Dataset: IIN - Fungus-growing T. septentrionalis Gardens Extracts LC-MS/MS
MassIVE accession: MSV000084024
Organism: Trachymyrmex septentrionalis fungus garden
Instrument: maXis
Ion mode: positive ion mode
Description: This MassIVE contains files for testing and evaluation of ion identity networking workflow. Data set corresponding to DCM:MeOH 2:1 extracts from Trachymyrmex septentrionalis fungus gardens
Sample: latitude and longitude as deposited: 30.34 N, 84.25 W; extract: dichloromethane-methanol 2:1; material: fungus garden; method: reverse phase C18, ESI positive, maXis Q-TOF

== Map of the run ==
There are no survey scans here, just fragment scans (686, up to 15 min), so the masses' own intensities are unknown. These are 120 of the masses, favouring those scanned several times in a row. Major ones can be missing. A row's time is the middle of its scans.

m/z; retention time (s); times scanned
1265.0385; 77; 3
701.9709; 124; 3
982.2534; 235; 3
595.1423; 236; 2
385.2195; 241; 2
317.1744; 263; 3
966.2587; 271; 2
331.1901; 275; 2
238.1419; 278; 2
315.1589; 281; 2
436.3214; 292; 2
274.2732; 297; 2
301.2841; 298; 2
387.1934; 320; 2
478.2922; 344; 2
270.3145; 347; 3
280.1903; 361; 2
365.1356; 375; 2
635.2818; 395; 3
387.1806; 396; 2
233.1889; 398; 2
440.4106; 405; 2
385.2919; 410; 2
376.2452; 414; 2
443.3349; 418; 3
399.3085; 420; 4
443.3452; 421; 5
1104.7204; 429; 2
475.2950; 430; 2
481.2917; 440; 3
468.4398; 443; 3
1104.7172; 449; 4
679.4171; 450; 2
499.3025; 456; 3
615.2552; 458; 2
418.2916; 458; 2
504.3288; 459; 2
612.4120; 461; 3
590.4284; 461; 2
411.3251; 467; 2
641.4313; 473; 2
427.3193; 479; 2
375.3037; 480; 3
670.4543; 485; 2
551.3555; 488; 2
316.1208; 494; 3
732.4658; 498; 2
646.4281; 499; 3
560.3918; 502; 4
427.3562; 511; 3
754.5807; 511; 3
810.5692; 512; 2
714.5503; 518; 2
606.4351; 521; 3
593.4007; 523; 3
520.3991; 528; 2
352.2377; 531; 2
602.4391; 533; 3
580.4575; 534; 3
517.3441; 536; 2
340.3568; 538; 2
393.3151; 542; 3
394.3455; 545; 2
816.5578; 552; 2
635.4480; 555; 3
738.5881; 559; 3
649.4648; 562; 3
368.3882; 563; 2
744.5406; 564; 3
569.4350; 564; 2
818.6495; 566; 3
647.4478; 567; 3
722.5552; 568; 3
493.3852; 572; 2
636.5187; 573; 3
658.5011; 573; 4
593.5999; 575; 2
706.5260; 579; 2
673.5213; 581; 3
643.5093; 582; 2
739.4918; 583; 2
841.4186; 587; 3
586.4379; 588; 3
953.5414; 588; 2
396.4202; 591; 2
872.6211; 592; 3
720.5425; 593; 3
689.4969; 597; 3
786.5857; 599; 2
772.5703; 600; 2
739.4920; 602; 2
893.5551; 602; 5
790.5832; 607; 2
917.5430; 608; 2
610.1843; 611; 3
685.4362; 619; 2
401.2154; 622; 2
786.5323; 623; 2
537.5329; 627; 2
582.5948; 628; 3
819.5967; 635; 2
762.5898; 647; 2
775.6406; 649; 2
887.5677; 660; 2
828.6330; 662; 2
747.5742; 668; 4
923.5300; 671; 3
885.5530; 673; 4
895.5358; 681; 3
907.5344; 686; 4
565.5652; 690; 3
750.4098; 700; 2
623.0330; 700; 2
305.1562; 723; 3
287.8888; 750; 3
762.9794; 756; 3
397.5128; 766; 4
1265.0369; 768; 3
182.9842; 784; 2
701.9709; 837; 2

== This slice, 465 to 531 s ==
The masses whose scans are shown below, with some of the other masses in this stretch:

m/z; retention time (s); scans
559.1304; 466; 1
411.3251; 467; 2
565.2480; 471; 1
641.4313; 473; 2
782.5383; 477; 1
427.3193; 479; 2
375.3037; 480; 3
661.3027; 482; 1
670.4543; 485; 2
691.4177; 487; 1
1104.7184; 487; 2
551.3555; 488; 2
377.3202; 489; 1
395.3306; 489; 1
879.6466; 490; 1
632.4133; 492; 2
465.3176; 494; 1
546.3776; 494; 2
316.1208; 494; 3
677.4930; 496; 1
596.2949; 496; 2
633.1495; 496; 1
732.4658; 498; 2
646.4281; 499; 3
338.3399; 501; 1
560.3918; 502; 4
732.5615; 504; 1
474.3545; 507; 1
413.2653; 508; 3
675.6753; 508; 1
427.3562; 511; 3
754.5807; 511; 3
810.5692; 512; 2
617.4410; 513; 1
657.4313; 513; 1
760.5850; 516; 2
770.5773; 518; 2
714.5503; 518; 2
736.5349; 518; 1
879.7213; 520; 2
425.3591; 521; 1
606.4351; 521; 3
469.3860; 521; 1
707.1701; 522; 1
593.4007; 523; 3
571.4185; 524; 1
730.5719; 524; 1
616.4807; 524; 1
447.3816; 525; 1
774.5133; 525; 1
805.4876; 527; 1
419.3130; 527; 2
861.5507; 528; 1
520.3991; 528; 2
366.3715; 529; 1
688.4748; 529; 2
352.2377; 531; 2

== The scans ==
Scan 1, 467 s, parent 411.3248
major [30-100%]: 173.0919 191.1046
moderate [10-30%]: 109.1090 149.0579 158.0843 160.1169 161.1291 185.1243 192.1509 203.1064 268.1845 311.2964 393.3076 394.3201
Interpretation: Ion formula probably C28H43O2+. Some main peaks are unassigned, so the spectrum may be mixed.

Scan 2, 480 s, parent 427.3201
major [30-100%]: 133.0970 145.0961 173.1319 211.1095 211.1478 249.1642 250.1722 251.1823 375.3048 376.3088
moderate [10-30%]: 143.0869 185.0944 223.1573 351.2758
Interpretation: Ion formula probably C28H43O3+. Some main peaks are unassigned, so the spectrum may be mixed.

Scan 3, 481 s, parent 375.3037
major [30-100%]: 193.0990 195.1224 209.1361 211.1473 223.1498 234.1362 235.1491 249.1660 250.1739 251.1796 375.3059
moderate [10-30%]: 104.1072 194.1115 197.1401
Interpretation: Ion formula probably C28H39+. Another ion of the same compound would help confirm this.

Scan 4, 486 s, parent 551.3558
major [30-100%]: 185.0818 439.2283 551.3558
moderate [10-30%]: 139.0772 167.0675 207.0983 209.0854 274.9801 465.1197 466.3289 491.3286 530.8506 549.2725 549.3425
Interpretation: Ion formula probably C29H52NaO8+. A better scan would help confirm this.

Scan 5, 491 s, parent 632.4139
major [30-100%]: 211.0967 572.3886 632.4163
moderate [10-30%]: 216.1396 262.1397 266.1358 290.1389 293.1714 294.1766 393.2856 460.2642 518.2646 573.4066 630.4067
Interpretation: No formula scored well. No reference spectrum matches.

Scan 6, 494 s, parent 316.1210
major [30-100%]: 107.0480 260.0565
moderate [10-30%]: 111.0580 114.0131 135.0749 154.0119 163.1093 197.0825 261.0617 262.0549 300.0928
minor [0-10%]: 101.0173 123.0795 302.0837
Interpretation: No formula scored well. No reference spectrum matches.

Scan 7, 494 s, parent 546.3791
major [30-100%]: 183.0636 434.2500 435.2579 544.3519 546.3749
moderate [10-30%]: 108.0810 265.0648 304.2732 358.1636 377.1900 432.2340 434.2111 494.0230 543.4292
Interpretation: By mass alone: 108.0810 C7H10N+. No formula scored well. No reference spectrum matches.

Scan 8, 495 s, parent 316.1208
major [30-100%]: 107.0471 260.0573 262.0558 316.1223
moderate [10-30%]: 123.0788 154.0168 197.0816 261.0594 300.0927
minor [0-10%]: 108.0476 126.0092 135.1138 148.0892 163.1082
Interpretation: [M+H]+ of C17H18ClN3O, probably Bumetrizole, Cc1cc(-n2nc3ccc(Cl)cc3n2)c(O)c(C(C)(C)C)c1. Likely class: Azoles.
Annotated peaks:
  316.1223 precursor
  260.0573 C13H11ClN3O+ (piece *c1cc(C)cc(-n2nc3ccc(Cl)cc3n2)c1O)
  154.0168 C6H5ClN3+ (piece *n1nc2ccc(Cl)cc2n1)
  126.0092 C6H5ClN+
Chance of each structure for C17H18ClN3O [M+H]+:
  Bumetrizole, Cc1cc(-n2nc3ccc(Cl)cc3n2)c(O)c(C(C)(C)C)c1, p=0.86
  other, p=0.14

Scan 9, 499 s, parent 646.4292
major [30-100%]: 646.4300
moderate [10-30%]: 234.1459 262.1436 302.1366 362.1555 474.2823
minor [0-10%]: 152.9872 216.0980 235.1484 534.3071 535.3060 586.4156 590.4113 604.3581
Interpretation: Ion formula probably C35H61NNaO8+. A better scan would help confirm this.
Annotated peaks:
  646.4300 precursor
  534.3071 C27H45NNaO8+
  474.2823 C25H41NNaO6+
  362.1555 C17H25NNaO6+
  262.1436 C15H20NO3+
  234.1459 C12H21NNaO2+
  216.0980 C11H15NNaO2+

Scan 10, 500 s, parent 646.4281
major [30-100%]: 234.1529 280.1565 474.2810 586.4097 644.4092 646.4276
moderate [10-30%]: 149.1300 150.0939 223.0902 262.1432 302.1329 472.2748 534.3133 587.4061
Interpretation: Likely formula C35H61NO8 ([M+Na]+, ion C35H61NNaO8+). A better scan would help confirm this.
Annotated peaks:
  646.4276 precursor
  474.2810 C25H41NNaO6+
  280.1565 C15H22NO4+

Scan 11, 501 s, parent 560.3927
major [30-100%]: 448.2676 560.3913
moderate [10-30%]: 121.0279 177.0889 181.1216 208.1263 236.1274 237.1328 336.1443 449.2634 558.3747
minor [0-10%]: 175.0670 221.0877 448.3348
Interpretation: Likely formula C31H55NO6 ([M+Na]+, ion C31H55NNaO6+). A better scan would help confirm this.
Annotated peaks:
  560.3913 precursor
  448.2676 C23H39NNaO6+
  336.1443 C15H23NNaO6+
  181.1216 C11H17O2+
  177.0889 C9H14NaO2+
  121.0279 C7H5O2+

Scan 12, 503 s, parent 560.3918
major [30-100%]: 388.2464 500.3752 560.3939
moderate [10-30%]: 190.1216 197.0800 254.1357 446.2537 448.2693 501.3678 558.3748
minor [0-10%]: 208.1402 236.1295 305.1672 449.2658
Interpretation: Likely formula C31H55NO6 ([M+Na]+, ion C31H55NNaO6+).
Annotated peaks:
  560.3939 precursor
  500.3752 C31H50NO4+
  448.2693 C23H39NNaO6+
  446.2537 C23H37NNaO6+
  388.2464 C21H35NNaO4+
  254.1357 C11H21NNaO4+
  236.1295 C13H18NO3+

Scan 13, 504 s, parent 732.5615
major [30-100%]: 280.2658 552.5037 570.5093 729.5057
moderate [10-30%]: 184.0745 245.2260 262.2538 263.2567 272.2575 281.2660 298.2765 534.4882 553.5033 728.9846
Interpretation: Ion formula C40H78NO10+; adduct and structure open. A better scan would help confirm this.

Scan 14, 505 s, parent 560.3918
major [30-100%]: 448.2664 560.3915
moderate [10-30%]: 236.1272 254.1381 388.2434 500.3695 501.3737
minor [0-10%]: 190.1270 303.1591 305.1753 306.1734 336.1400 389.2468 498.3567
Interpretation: Likely formula C31H55NO6 ([M+Na]+, ion C31H55NNaO6+).
Annotated peaks:
  560.3915 precursor
  500.3695 C29H51NNaO4+ loss of C2H4O2
  448.2664 C23H39NNaO6+
  388.2434 C21H35NNaO4+
  336.1400 C15H23NNaO6+
  305.1753 C18H25O4+
  303.1591 C18H23O4+

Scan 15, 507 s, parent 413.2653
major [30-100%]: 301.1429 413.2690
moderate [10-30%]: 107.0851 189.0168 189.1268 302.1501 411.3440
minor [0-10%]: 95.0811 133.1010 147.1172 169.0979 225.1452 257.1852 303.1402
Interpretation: Tentatively Dioctyl Phthalate, CCCCCCCCOC(=O)c1ccccc1C(=O)OCCCCCCCC or a related isomer (C24H38O4, [M+Na]+). Likely class: Benzene and substituted derivatives.
Annotated peaks:
  413.2690 precursor
  301.1429 C16H22NaO4+
  257.1852 C16H26NaO+
  225.1452 C11H22NaO3+
  189.1268 C13H17O+
  147.1172 C11H15+
  133.1010 C10H13+
  107.0851 C8H11+
Chance of each structure for C24H38O4 [M+Na]+:
  Dioctyl Phthalate, CCCCCCCCOC(=O)c1ccccc1C(=O)OCCCCCCCC, p=0.34
  Diisooctyl phthalate, CC(C)CCCCCOC(=O)c1ccccc1C(=O)OCCCCCC(C)C, p=0.07
  2-O-(2-ethylhexyl) 1-O-octyl benzene-1,2-dicarboxylate, CCCCCCCCOC(=O)c1ccccc1C(=O)OCC(CC)CCCC, p=0.03
  CCCCCCC(C)OC(=O)c1ccccc1C(=O)OC(C)CCCCCC, p=0.03
  other, p=0.53

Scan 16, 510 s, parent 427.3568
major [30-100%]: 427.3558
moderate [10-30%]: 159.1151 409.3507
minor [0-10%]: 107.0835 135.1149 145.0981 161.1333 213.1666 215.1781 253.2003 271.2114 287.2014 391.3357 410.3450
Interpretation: Ion formula C29H47O2+; adduct and structure open.

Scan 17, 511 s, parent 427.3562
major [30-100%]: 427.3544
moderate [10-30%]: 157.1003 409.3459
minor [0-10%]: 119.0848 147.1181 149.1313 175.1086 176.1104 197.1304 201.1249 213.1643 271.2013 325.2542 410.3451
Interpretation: Ion formula C29H47O2+; adduct and structure open.

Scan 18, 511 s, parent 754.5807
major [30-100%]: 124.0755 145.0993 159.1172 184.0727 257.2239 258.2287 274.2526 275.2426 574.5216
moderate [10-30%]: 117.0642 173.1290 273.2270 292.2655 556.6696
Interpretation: Neutral losses: C6H12O6 to 574.5216. By mass alone: 159.1172 C12H15+. No formula scored well. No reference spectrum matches.

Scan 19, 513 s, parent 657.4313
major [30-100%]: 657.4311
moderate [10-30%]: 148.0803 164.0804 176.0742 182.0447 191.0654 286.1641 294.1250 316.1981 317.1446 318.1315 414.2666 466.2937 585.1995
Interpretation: Likely formula C37H62O8 ([M+Na]+, ion C37H62NaO8+). Another ion of the same compound would help confirm this.

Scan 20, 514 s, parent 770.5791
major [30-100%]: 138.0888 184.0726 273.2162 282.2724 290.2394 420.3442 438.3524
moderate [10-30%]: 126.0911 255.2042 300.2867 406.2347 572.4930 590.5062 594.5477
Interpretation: Neutral losses: C6H8O6 to 594.5477. No formula scored well. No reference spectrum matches.

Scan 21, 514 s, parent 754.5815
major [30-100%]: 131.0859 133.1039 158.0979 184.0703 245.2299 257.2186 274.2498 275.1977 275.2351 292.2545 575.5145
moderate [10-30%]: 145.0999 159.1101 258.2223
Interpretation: By mass alone: 131.0859 C10H11+. No formula scored well. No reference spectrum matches.

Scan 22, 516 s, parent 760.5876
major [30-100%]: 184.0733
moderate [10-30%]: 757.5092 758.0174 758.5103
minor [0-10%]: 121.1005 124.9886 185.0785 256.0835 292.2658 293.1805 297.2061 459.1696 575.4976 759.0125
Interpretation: phosphatidylcholine; PC 34:1; C42H82NO8P; [M+H]+. Sum composition; the individual chains are not resolved.
Annotated peaks:
  184.0733 C5H15NO4P+

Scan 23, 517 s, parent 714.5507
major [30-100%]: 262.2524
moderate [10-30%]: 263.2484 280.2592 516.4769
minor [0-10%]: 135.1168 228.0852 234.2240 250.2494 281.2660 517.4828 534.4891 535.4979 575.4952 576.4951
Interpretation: Tentatively the lipid HexCer 34:2;O3 (C40H75NO9, [M+H]+).
Annotated peaks:
  534.4891 C34H64NO3+
  516.4769 C34H62NO2+
  262.2524 C18H32N+

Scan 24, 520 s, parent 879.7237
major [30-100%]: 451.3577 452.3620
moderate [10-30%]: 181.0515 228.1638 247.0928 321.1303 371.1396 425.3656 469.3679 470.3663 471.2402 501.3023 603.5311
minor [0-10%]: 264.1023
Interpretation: Ion formula probably C58H96NaO4+. A better scan would help confirm this.
Annotated peaks:
  425.3656 C26H49O4+
  247.0928 C12H16NaO4+

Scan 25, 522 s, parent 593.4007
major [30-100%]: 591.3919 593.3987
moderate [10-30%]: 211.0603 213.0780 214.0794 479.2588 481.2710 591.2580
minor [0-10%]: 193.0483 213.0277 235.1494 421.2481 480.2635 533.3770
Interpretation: Ion formula C32H58NaO8+; adduct and structure open. A better scan would help confirm this.

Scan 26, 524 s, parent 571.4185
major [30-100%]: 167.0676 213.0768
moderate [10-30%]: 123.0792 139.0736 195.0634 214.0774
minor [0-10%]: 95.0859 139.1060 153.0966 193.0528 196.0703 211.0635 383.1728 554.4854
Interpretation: Tentatively tris(2-ethylhexyl) 2-acetyloxypropane-1,2,3-tricarboxylate, CCCCC(CC)COC(=O)CC(CC(=O)OCC(CC)CCCC)(OC(C)=O)C(=O)OCC(CC)CCCC (C32H58O8, [M+H]+). Another ion of the same compound would help confirm this.
Annotated peaks:
  213.0768 C10H13O5+
  195.0634 C10H11O4+
  123.0792 C8H11O+
  95.0859 C7H11+

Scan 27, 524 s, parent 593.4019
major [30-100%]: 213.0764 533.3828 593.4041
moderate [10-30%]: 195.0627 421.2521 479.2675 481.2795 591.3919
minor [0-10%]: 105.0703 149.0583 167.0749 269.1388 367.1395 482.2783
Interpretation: Elutes with scan 26, and together they fit one molecule, C32H58O8, as [M+H]+ there and [M+Na]+ here. Tentatively tris(2-ethylhexyl) 2-acetyloxypropane-1,2,3-tricarboxylate, CCCCC(CC)COC(=O)CC(CC(=O)OCC(CC)CCCC)(OC(C)=O)C(=O)OCC(CC)CCCC (C32H58O8, [M+Na]+).
Annotated peaks:
  593.4041 precursor
  481.2795 C24H42NaO8+
  421.2521 C22H38NaO6+
  269.1388 C14H21O5+
  213.0764 C10H13O5+
  195.0627 C8H12NaO4+
  105.0703 C8H9+
Chance of each structure for C32H58O8 [M+Na]+:
  tris(2-ethylhexyl) 2-acetyloxypropane-1,2,3-tricarboxylate, CCCCC(CC)COC(=O)CC(CC(=O)OCC(CC)CCCC)(OC(C)=O)C(=O)OCC(CC)CCCC, p=0.53
  CC(=O)OC(CC(=O)OCCCCCC(C)C)(CC(=O)OCCCCCC(C)C)C(=O)OCCCCCC(C)C, p=0.06
  other, p=0.41

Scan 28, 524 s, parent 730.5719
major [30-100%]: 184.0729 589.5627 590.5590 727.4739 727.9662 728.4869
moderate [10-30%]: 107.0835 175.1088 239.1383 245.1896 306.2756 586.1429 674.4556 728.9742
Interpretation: Ion formula probably C41H81NO7P+. Some main peaks are unassigned, so the spectrum may be mixed.

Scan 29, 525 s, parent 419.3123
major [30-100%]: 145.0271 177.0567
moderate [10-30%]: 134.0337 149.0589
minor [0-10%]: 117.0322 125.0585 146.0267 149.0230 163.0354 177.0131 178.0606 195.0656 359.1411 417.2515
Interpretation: C26H42O4, seen as [M+H]+. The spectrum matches hexadecyl (E)-3-(4-hydroxy-3-methoxyphenyl)prop-2-enoate, CCCCCCCCCCCCCCCCOC(=O)C=Cc1ccc(O)c(OC)c1 (MSI level 2). Branching and double-bond position are not determined by this spectrum. Class: Phenylpropanoids and polyketides / Cinnamic acids and derivatives.
Annotated peaks:
  195.0656 C10H11O4+
  149.0589 C9H9O2+
  145.0271 C9H5O2+
  117.0322 C8H5O+

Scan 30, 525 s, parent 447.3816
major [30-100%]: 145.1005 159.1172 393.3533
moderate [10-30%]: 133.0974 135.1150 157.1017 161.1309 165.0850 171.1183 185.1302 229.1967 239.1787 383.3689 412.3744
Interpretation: Ion formula probably C29H51O3+.

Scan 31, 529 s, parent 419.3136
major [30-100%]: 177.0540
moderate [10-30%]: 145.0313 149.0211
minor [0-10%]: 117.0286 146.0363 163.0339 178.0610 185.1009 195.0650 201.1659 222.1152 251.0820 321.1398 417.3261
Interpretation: No formula scored well. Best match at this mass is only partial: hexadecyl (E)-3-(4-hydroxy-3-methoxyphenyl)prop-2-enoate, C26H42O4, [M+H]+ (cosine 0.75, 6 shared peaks).

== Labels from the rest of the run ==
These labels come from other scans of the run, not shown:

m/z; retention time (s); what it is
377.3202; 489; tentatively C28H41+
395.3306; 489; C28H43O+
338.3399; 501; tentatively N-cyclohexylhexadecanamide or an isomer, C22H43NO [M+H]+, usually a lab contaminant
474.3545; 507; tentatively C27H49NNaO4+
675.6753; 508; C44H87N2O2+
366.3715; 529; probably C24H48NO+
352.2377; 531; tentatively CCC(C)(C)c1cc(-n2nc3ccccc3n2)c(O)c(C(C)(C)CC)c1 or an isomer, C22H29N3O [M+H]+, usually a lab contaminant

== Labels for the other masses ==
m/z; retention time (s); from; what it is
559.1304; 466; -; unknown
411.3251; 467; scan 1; tentatively C28H43O2+ (the spectrum may be mixed)
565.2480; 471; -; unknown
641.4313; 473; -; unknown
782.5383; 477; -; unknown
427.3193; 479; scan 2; tentatively C28H43O3+ (the spectrum may be mixed)
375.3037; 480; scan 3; tentatively C28H39+
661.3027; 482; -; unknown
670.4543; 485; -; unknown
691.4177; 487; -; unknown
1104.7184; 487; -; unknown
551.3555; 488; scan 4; tentatively C29H52NaO8+
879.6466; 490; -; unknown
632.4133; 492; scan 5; unknown
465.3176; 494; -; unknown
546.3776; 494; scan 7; unknown
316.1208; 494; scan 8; likely Bumetrizole, C17H18ClN3O [M+H]+, usually a lab contaminant
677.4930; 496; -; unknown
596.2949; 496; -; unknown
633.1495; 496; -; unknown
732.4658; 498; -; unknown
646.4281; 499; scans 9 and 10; probably C35H61NO8 [M+Na]+
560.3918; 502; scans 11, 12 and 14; probably C31H55NO6 [M+Na]+
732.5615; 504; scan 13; probably C40H78NO10+
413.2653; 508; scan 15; tentatively Dioctyl Phthalate or an isomer, C24H38O4 [M+Na]+, usually a lab contaminant
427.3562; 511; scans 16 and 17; probably C29H47O2+
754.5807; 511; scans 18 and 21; unknown
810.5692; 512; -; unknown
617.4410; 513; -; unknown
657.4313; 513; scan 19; probably C37H62O8 [M+Na]+
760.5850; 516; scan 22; PC 34:1, C42H82NO8P [M+H]+
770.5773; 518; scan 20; unknown
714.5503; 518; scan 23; tentatively HexCer 34:2;O3, C40H75NO9 [M+H]+
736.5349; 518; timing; probably [M+Na]+ of the molecule that gives 714.5503 (tentatively HexCer 34:2;O3)
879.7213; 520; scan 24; tentatively C58H96NaO4+
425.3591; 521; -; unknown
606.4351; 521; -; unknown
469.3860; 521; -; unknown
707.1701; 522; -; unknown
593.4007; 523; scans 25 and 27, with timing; probably [M+Na]+ of the molecule that gives 571.4185 (C32H58O8), usually a lab contaminant
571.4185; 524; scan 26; tentatively tris(2-ethylhexyl) 2-acetyloxypropane-1,2,3-tricarboxylate, C32H58O8 [M+H]+, usually a lab contaminant
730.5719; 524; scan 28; tentatively C41H81NO7P+ (the spectrum may be mixed)
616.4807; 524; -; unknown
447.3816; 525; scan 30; tentatively C29H51O3+
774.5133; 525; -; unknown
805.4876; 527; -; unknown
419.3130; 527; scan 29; putatively hexadecyl (E)-3-(4-hydroxy-3-methoxyphenyl)prop-2-enoate or an isomer, C26H42O4 [M+H]+
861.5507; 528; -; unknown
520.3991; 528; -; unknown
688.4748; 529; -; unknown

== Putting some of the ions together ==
- At 518 s, 2 masses probably come from one molecule, tentatively HexCer 34:2;O3 (C40H75NO9): 714.5503 [M+H]+ and 736.5349 [M+Na]+.
- At 524 s, 2 masses probably come from one molecule, tentatively tris(2-ethylhexyl) 2-acetyloxypropane-1,2,3-tricarboxylate (C32H58O8), usually a lab contaminant: 571.4185 [M+H]+ and 593.4007 [M+Na]+.